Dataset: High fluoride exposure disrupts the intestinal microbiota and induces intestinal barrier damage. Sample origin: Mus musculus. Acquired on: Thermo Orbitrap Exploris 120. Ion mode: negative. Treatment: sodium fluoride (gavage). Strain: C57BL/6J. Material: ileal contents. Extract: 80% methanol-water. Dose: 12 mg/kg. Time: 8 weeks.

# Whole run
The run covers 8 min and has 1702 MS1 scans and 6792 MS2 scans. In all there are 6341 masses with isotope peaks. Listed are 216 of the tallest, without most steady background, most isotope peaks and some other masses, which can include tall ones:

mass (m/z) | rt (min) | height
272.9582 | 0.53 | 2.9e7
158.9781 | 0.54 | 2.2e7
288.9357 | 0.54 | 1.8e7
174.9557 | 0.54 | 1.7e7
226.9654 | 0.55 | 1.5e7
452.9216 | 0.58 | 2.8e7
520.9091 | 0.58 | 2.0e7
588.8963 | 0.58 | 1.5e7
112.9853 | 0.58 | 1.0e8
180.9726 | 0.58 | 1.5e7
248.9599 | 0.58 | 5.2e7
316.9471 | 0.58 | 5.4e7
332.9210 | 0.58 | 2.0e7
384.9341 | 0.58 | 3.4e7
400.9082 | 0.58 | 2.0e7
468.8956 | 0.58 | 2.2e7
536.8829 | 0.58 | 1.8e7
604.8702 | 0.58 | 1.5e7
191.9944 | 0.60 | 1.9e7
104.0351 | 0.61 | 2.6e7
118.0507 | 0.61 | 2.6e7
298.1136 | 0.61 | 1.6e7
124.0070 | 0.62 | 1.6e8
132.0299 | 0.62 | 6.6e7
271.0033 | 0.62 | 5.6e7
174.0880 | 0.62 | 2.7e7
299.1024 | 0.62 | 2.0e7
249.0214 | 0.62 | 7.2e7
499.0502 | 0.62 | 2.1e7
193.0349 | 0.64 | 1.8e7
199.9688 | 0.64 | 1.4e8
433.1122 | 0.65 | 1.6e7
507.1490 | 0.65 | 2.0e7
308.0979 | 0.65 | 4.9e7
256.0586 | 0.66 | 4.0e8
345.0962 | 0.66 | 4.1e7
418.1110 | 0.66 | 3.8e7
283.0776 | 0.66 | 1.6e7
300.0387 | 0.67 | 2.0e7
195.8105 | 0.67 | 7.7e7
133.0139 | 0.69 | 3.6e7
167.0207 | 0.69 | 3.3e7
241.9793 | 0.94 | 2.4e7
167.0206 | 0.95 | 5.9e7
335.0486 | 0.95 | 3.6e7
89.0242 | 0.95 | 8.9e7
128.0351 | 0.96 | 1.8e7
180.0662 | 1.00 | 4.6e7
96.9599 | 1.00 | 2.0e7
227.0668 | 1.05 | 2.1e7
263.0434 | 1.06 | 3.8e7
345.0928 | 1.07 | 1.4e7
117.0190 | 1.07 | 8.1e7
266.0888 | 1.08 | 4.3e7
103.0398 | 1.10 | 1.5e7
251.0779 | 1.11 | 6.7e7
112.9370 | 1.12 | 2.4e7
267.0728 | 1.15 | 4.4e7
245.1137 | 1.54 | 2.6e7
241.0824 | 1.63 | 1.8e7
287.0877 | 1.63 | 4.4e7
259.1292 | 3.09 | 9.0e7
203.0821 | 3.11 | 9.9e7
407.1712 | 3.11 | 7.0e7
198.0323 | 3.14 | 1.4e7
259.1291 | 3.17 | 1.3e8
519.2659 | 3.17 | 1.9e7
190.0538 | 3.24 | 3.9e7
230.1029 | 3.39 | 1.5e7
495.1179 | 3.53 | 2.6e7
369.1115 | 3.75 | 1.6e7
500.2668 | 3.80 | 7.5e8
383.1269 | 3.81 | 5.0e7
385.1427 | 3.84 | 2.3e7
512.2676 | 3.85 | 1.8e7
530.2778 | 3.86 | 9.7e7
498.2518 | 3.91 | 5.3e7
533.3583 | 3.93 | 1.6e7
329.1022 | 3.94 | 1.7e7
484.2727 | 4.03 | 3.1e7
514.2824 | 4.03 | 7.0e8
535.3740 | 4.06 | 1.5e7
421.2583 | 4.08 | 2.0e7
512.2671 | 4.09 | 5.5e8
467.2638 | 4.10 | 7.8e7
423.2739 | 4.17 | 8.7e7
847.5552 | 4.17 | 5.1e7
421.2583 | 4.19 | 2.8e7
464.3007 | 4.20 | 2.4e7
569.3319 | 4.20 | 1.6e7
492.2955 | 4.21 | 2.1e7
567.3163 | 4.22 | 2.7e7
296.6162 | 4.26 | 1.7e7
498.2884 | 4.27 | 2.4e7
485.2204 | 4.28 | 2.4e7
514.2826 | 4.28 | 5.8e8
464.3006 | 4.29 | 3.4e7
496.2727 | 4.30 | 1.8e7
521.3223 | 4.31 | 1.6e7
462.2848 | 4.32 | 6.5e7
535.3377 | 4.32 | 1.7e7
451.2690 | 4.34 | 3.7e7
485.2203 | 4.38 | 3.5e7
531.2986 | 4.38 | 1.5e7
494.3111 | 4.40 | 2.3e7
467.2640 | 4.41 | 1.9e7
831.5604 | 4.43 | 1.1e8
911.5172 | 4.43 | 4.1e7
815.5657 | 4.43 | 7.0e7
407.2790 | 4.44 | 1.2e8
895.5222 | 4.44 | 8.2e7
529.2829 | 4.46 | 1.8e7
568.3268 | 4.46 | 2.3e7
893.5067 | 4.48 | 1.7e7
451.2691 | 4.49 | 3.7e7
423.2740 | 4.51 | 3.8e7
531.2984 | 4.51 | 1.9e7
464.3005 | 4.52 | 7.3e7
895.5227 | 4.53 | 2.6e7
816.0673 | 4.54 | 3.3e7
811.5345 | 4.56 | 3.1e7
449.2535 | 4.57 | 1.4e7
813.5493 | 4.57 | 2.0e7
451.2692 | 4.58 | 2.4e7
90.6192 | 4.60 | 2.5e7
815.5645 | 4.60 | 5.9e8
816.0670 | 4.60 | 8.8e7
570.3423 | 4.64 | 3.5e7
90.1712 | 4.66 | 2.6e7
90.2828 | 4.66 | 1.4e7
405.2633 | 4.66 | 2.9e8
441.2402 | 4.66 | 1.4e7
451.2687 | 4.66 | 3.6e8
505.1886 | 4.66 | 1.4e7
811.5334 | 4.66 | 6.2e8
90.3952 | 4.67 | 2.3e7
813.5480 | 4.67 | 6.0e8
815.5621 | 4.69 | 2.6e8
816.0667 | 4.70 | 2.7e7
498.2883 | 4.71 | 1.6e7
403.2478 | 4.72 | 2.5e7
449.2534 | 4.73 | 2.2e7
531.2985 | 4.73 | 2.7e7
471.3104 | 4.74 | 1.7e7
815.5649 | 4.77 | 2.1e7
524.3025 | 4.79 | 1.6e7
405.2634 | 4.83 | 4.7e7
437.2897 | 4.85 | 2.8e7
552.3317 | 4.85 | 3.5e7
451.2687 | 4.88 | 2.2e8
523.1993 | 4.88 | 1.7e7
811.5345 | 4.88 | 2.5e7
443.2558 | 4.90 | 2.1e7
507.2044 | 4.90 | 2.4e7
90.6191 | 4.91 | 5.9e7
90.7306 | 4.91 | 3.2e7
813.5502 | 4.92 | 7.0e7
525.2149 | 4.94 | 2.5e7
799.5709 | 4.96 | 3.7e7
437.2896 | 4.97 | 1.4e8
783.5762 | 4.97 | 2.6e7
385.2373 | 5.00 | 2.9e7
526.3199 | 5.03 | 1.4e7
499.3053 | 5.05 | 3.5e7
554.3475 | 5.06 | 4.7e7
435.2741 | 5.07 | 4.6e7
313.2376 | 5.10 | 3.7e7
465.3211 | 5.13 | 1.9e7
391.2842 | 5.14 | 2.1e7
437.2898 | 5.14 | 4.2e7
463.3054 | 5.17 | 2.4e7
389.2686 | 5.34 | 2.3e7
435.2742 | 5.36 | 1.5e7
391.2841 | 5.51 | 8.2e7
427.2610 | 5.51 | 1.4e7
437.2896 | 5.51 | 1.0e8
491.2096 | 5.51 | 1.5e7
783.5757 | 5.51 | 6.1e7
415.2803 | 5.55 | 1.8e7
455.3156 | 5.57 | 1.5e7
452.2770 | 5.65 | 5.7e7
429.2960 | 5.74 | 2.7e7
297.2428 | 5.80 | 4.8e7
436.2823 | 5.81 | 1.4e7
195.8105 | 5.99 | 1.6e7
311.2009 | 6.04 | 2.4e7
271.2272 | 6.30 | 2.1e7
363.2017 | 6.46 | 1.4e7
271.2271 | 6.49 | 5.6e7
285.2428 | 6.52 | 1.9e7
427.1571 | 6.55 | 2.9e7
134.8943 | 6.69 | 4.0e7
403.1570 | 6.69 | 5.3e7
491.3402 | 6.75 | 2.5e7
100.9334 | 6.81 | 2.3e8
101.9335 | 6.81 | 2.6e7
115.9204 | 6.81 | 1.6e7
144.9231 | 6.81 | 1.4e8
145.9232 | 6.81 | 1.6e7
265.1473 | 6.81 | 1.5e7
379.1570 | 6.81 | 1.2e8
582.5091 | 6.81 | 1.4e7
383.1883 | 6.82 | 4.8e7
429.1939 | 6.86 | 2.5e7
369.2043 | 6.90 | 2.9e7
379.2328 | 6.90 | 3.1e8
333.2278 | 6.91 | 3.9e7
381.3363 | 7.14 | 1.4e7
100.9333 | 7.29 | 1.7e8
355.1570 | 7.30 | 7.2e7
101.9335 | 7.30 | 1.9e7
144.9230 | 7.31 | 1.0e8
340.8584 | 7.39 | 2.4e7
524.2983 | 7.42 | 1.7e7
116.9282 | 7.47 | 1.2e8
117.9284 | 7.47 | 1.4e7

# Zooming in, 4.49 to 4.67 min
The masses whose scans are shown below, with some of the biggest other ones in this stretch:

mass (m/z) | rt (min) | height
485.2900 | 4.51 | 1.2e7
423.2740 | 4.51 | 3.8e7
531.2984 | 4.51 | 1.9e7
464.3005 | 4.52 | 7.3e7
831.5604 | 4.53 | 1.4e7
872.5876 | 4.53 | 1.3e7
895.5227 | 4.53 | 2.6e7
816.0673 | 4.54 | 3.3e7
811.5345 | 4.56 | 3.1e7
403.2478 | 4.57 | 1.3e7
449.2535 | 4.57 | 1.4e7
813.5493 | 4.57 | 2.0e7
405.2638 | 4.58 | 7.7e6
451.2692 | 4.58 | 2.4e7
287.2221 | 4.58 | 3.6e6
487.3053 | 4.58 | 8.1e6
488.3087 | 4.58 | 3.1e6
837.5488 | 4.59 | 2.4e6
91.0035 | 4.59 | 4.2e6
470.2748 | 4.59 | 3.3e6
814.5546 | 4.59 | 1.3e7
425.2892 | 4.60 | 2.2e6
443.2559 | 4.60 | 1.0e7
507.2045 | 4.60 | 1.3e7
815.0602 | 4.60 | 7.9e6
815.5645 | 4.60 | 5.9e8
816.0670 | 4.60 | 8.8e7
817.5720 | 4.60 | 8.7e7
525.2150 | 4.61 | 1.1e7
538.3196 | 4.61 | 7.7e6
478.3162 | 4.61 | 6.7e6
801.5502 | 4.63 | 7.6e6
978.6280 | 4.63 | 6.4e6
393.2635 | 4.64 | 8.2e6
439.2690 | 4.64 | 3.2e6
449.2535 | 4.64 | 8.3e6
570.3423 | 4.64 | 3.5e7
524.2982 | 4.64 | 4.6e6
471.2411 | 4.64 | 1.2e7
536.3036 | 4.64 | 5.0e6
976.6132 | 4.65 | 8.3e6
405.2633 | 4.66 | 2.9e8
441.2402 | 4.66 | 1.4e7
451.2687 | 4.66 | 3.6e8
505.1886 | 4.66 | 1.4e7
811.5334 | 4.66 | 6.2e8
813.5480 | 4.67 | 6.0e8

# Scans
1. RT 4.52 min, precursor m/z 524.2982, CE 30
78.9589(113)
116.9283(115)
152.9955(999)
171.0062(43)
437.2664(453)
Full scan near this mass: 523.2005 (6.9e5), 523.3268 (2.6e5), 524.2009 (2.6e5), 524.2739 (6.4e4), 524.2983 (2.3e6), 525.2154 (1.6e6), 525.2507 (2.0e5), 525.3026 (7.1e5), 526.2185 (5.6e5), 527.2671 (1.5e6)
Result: C24H48NO9P, seen as [M-H]-: LPS 18:0. The spectrum gives chain length, not branching or attachment site.

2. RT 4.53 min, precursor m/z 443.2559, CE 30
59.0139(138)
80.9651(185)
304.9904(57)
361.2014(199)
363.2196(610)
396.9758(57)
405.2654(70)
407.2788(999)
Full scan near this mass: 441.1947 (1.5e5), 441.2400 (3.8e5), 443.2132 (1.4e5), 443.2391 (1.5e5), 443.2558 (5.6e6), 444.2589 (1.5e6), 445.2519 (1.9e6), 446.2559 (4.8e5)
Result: Losses from the precursor: HCl to 407.2788. Tentatively cholic acid, CC(CCC(=O)O)C1CCC2C3C(O)CC4CC(O)CCC4(C)C3CC(O)C12C (C24H40O5, [M+Cl]-). Class: Steroids and steroid derivatives.
Candidates for C24H40O5 [M+Cl]-, with the chance of each: cholic acid, CC(CCC(=O)O)C1CCC2C3C(O)CC4CC(O)CCC4(C)C3CC(O)C12C 60%; 3alpha,11beta,12beta-Trihydroxy-5beta-cholan-24-oic Acid, CC(CCC(=O)O)C1CCC2C3CCC4CC(O)CCC4(C)C3C(O)C(O)C12C 7%; Muricholic acid, CC(CCC(=O)O)C1CCC2C3C(O)C(O)C4CC(O)CCC4(C)C3CCC12C 7%; 1,3,12-Trihydroxycholan-24-oic acid, CC(CCC(=O)O)C1CCC2C3CCC4CC(O)CC(O)C4(C)C3CC(O)C12C 5%; CC(CCC(=O)O)C1CCC2C3C(O)CC4CC(O)CCC4(C)C3C(O)CC12C 4%; other 17%

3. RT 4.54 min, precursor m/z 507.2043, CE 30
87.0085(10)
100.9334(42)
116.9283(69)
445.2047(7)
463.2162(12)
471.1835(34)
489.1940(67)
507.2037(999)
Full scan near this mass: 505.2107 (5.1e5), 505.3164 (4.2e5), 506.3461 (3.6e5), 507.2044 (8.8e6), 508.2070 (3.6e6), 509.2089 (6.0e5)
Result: Losses from the precursor: H2O to 489.1940, 2 H2O to 471.1835.

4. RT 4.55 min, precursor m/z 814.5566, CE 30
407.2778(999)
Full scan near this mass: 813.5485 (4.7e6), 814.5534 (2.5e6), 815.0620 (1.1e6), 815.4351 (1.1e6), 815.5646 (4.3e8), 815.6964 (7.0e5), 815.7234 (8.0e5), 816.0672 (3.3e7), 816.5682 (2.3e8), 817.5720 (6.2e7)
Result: Reads as multiply charged ion. Another ion of the same compound would help confirm this.

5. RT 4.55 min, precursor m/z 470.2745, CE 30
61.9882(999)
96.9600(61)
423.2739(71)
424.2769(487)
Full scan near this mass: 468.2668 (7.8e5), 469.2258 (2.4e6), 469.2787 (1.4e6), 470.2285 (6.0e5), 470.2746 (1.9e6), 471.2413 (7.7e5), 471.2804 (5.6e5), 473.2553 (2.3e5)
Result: Comes out with scan 2, and the two masses fit one molecule, C24H40O5, as [M+Cl]- there and [M+NO3]- here. So this ion is probably C24H40NO8-.

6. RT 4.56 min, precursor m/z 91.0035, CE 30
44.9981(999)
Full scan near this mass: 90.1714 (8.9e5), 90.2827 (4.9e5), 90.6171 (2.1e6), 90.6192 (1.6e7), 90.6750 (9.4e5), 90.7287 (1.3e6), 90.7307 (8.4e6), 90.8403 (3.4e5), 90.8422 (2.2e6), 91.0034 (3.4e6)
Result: Losses from the precursor: CH2O2 to 44.9981. The ion is C2H3O4-. A better scan would help confirm this. The spectrum may be mixed.

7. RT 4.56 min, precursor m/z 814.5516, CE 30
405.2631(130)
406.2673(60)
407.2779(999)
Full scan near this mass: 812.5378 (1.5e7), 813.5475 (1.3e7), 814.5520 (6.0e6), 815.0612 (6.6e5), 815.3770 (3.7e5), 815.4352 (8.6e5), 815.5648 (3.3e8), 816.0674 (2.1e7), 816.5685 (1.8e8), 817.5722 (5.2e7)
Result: Reads as multiply charged ion. Another ion of the same compound would help confirm this.

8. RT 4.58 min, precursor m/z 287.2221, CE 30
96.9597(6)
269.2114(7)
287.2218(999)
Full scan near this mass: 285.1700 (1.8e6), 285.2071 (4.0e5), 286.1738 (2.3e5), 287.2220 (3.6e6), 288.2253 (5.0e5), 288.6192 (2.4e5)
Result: The ion is C16H31O4-.
Candidates for C16H32O4 [M-H]-, with the chance of each: 10,16-dihydroxyhexadecanoic acid, O=C(O)CCCCCCCCC(O)CCCCCCO 8%; 8,16-dihydroxyhexadecanoic acid, O=C(O)CCCCCCC(O)CCCCCCCCO 5%; 7,16-dihydroxyhexadecanoic acid, O=C(O)CCCCCC(O)CCCCCCCCCO 4%; other 83%

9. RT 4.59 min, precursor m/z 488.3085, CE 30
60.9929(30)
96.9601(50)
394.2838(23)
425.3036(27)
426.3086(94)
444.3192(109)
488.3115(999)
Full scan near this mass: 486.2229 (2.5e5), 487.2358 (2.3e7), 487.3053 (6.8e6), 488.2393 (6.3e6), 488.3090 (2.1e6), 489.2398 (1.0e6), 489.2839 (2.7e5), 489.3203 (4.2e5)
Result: Losses from the precursor: CO2 to 444.3192. Tentative composition C29H43O6-. What was isolated is the M+1 isotope of that ion. The spectrum may be mixed.

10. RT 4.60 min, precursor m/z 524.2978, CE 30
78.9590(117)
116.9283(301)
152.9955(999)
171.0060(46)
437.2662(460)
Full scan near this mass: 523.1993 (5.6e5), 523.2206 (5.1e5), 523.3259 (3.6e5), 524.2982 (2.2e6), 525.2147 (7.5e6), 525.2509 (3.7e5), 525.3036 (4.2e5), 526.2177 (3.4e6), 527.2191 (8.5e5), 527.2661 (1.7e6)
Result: C24H48NO9P, seen as [M-H]-: LPS 18:0. Branching and the place of the chain on the backbone are not determined.

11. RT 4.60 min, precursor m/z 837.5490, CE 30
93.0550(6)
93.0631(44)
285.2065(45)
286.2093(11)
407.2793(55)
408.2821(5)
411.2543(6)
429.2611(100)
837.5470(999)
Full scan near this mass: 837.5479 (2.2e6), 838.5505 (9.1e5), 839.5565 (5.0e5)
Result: Appears at about the same time as scan 2, and together they fit one molecule, C24H40O5, as [M+Cl]- there and [2M+Na-2H]- here. That would make the ion C48H78NaO10-.

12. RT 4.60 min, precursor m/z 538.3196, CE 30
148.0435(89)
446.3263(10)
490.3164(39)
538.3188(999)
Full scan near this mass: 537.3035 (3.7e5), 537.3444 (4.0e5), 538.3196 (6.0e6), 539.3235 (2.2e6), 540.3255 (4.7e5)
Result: Assigned product ions: 490.3164 C28H44NO6-, 446.3263 C27H44NO4-, 148.0435 C5H10NO2S-. The ion is C29H48NO6S-. Class: Steroids and steroid derivatives.

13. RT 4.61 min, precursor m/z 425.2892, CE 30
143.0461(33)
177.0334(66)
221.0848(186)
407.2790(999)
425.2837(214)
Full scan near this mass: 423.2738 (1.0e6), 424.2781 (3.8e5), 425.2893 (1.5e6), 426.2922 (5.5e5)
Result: Losses from the precursor: H2O to 407.2790. Candidate ion formulas, none certain: C24H41O6- 0.94. The first would be C24H42O6 as [M-H]-.

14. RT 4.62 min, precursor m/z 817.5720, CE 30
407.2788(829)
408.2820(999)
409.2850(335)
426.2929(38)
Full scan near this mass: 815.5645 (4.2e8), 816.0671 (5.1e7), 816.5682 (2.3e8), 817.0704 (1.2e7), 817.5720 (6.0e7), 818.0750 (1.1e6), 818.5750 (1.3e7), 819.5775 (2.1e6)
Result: The ion is C48H79O10-. What was isolated is the M+2 isotope of that ion.

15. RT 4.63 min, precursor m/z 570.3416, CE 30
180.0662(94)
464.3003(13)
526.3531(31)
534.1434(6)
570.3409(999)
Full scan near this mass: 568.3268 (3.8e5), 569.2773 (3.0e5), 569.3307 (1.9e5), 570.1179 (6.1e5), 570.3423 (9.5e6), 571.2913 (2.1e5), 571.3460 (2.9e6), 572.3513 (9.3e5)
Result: Likely Tyr-CA, CC(CCC(=O)NC(Cc1ccc(O)cc1)C(=O)O)C1CCC2C3C(O)CC4CC(O)CCC4(C)C3CC(O)C12C or a close isomer (C33H49NO7, [M-H]-). Class: Steroids and steroid derivatives.
Candidates for C33H49NO7 [M-H]-, with the chance of each: Tyr-CA, CC(CCC(=O)NC(Cc1ccc(O)cc1)C(=O)O)C1CCC2C3C(O)CC4CC(O)CCC4(C)C3CC(O)C12C 10%; Tyr-aMCA, CC(CCC(=O)NC(Cc1ccc(O)cc1)C(=O)O)C1CCC2C3C(O)C(O)C4CC(O)CCC4(C)C3CCC12C (in silico) 5%; CC(CCC(=O)NC(Cc1ccc(O)cc1)C(=O)O)C1C(O)CC2C3C(O)CC4CC(O)CCC4(C)C3CCC21C (in silico) 3%; other 82%

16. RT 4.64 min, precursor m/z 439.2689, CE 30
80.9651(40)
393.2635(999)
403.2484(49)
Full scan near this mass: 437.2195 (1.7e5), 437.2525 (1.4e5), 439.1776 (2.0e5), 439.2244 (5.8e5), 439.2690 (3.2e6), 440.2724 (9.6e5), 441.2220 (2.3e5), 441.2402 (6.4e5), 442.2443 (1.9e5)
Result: Tentative composition C24H39O7-. Class: Steroids and steroid derivatives.

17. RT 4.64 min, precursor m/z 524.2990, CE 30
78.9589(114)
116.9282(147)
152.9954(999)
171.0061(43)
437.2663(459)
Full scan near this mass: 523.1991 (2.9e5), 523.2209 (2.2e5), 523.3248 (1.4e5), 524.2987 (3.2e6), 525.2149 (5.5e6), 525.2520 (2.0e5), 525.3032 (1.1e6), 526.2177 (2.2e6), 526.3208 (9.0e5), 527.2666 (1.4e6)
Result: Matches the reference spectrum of LPS 18:0: C24H48NO9P, ion [M-H]-. Compound class: lysophosphatidylserine.

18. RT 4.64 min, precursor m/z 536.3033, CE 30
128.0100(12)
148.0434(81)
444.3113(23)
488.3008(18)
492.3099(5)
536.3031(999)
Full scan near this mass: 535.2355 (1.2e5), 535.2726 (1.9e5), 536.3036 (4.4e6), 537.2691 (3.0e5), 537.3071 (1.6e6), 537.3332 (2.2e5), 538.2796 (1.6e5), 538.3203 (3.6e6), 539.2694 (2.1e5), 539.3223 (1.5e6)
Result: Losses from the precursor: CH4S to 488.3008. Likely formula C29H47NO6S ([M-H]-, ion C29H46NO6S-). Class: Steroids and steroid derivatives.
Candidates for C29H47NO6S [M-H]-, with the chance of each: CSCCC(NC(=O)CCC(C)C1CCC2C3C(O)CC4CC(=O)CCC4(C)C3CC(O)C12C)C(=O)O (in silico) 12%; CSCCC(NC(=O)C=CC(C)C1CCC2C3C(O)CC4CC(O)CCC4(C)C3CC(O)C12C)C(=O)O (in silico) 4%; CSCCC(NC(=O)CCC(C)C1CCC2C3C(O)CC4CC(O)CCC4(C)C3CC(=O)C12C)C(=O)O (in silico) 3%; other 81%

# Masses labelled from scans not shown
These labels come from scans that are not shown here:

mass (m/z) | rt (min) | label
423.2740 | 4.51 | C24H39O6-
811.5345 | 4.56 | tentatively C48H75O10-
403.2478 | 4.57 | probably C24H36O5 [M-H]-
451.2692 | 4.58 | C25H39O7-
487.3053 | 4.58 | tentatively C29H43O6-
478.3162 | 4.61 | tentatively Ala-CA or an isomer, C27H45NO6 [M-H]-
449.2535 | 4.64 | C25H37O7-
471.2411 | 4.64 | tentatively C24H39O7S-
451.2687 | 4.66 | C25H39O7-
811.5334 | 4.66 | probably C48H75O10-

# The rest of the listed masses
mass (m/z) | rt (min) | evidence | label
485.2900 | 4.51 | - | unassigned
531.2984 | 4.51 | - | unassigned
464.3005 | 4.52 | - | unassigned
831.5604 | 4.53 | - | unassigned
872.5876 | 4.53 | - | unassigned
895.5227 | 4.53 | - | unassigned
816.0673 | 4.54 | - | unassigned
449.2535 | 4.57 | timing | probably [M+HCOO]- of the molecule that gives 403.2478 (C24H36O5)
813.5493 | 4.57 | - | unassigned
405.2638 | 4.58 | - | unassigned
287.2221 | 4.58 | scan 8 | C16H31O4-
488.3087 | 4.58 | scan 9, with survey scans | probably an isotope peak of 487.3053
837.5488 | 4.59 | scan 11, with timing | probably [2M+Na-2H]- of the molecule that gives 443.2559 (tentatively cholic acid)
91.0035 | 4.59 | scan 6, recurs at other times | probably C2H3O4- (the spectrum may be mixed) (perhaps background, or a peak's tail)
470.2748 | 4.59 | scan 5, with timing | probably [M+NO3]- of the molecule that gives 443.2559 (tentatively cholic acid)
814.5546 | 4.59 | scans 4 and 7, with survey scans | probably an isotope peak of 813.5493
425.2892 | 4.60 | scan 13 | unassigned
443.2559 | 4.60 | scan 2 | tentatively cholic acid, C24H40O5 [M+Cl]-
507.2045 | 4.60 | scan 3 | unassigned
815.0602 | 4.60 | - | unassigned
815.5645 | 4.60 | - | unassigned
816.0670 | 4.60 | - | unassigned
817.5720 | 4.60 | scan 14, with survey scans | probably an isotope peak of 815.5645
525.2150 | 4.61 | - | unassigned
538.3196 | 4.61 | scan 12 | C29H48NO6S-
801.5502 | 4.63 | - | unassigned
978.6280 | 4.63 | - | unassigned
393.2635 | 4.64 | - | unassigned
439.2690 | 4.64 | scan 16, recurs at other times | tentatively C24H39O7- (perhaps background, or a peak's tail)
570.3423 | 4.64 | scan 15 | likely Tyr-CA or an isomer, C33H49NO7 [M-H]-
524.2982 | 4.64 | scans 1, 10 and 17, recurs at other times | putatively LPS 18:0, C24H48NO9P [M-H]- (perhaps background, or a peak's tail)
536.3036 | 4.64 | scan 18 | probably C29H47NO6S [M-H]-
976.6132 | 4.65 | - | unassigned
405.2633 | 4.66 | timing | probably [M-H]- of the molecule that gives 451.2687 (C24H38O5)
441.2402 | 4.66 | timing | probably [M+Cl]- of the molecule that gives 451.2687 (C24H38O5)
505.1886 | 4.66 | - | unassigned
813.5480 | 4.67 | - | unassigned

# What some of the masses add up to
- At 4.57 min, 2 masses probably come from one molecule, C24H36O5: 403.2478 [M-H]- and 449.2535 [M+HCOO]-.
- At 4.60 min, 3 masses probably come from one molecule, tentatively cholic acid (C24H40O5): 443.2559 [M+Cl]-, 470.2748 [M+NO3]- and 837.5488 [2M+Na-2H]-.
- At 4.66 min, 3 masses probably come from one molecule, C24H38O5: 451.2687 [M+HCOO]-, 405.2633 [M-H]- and 441.2402 [M+Cl]-.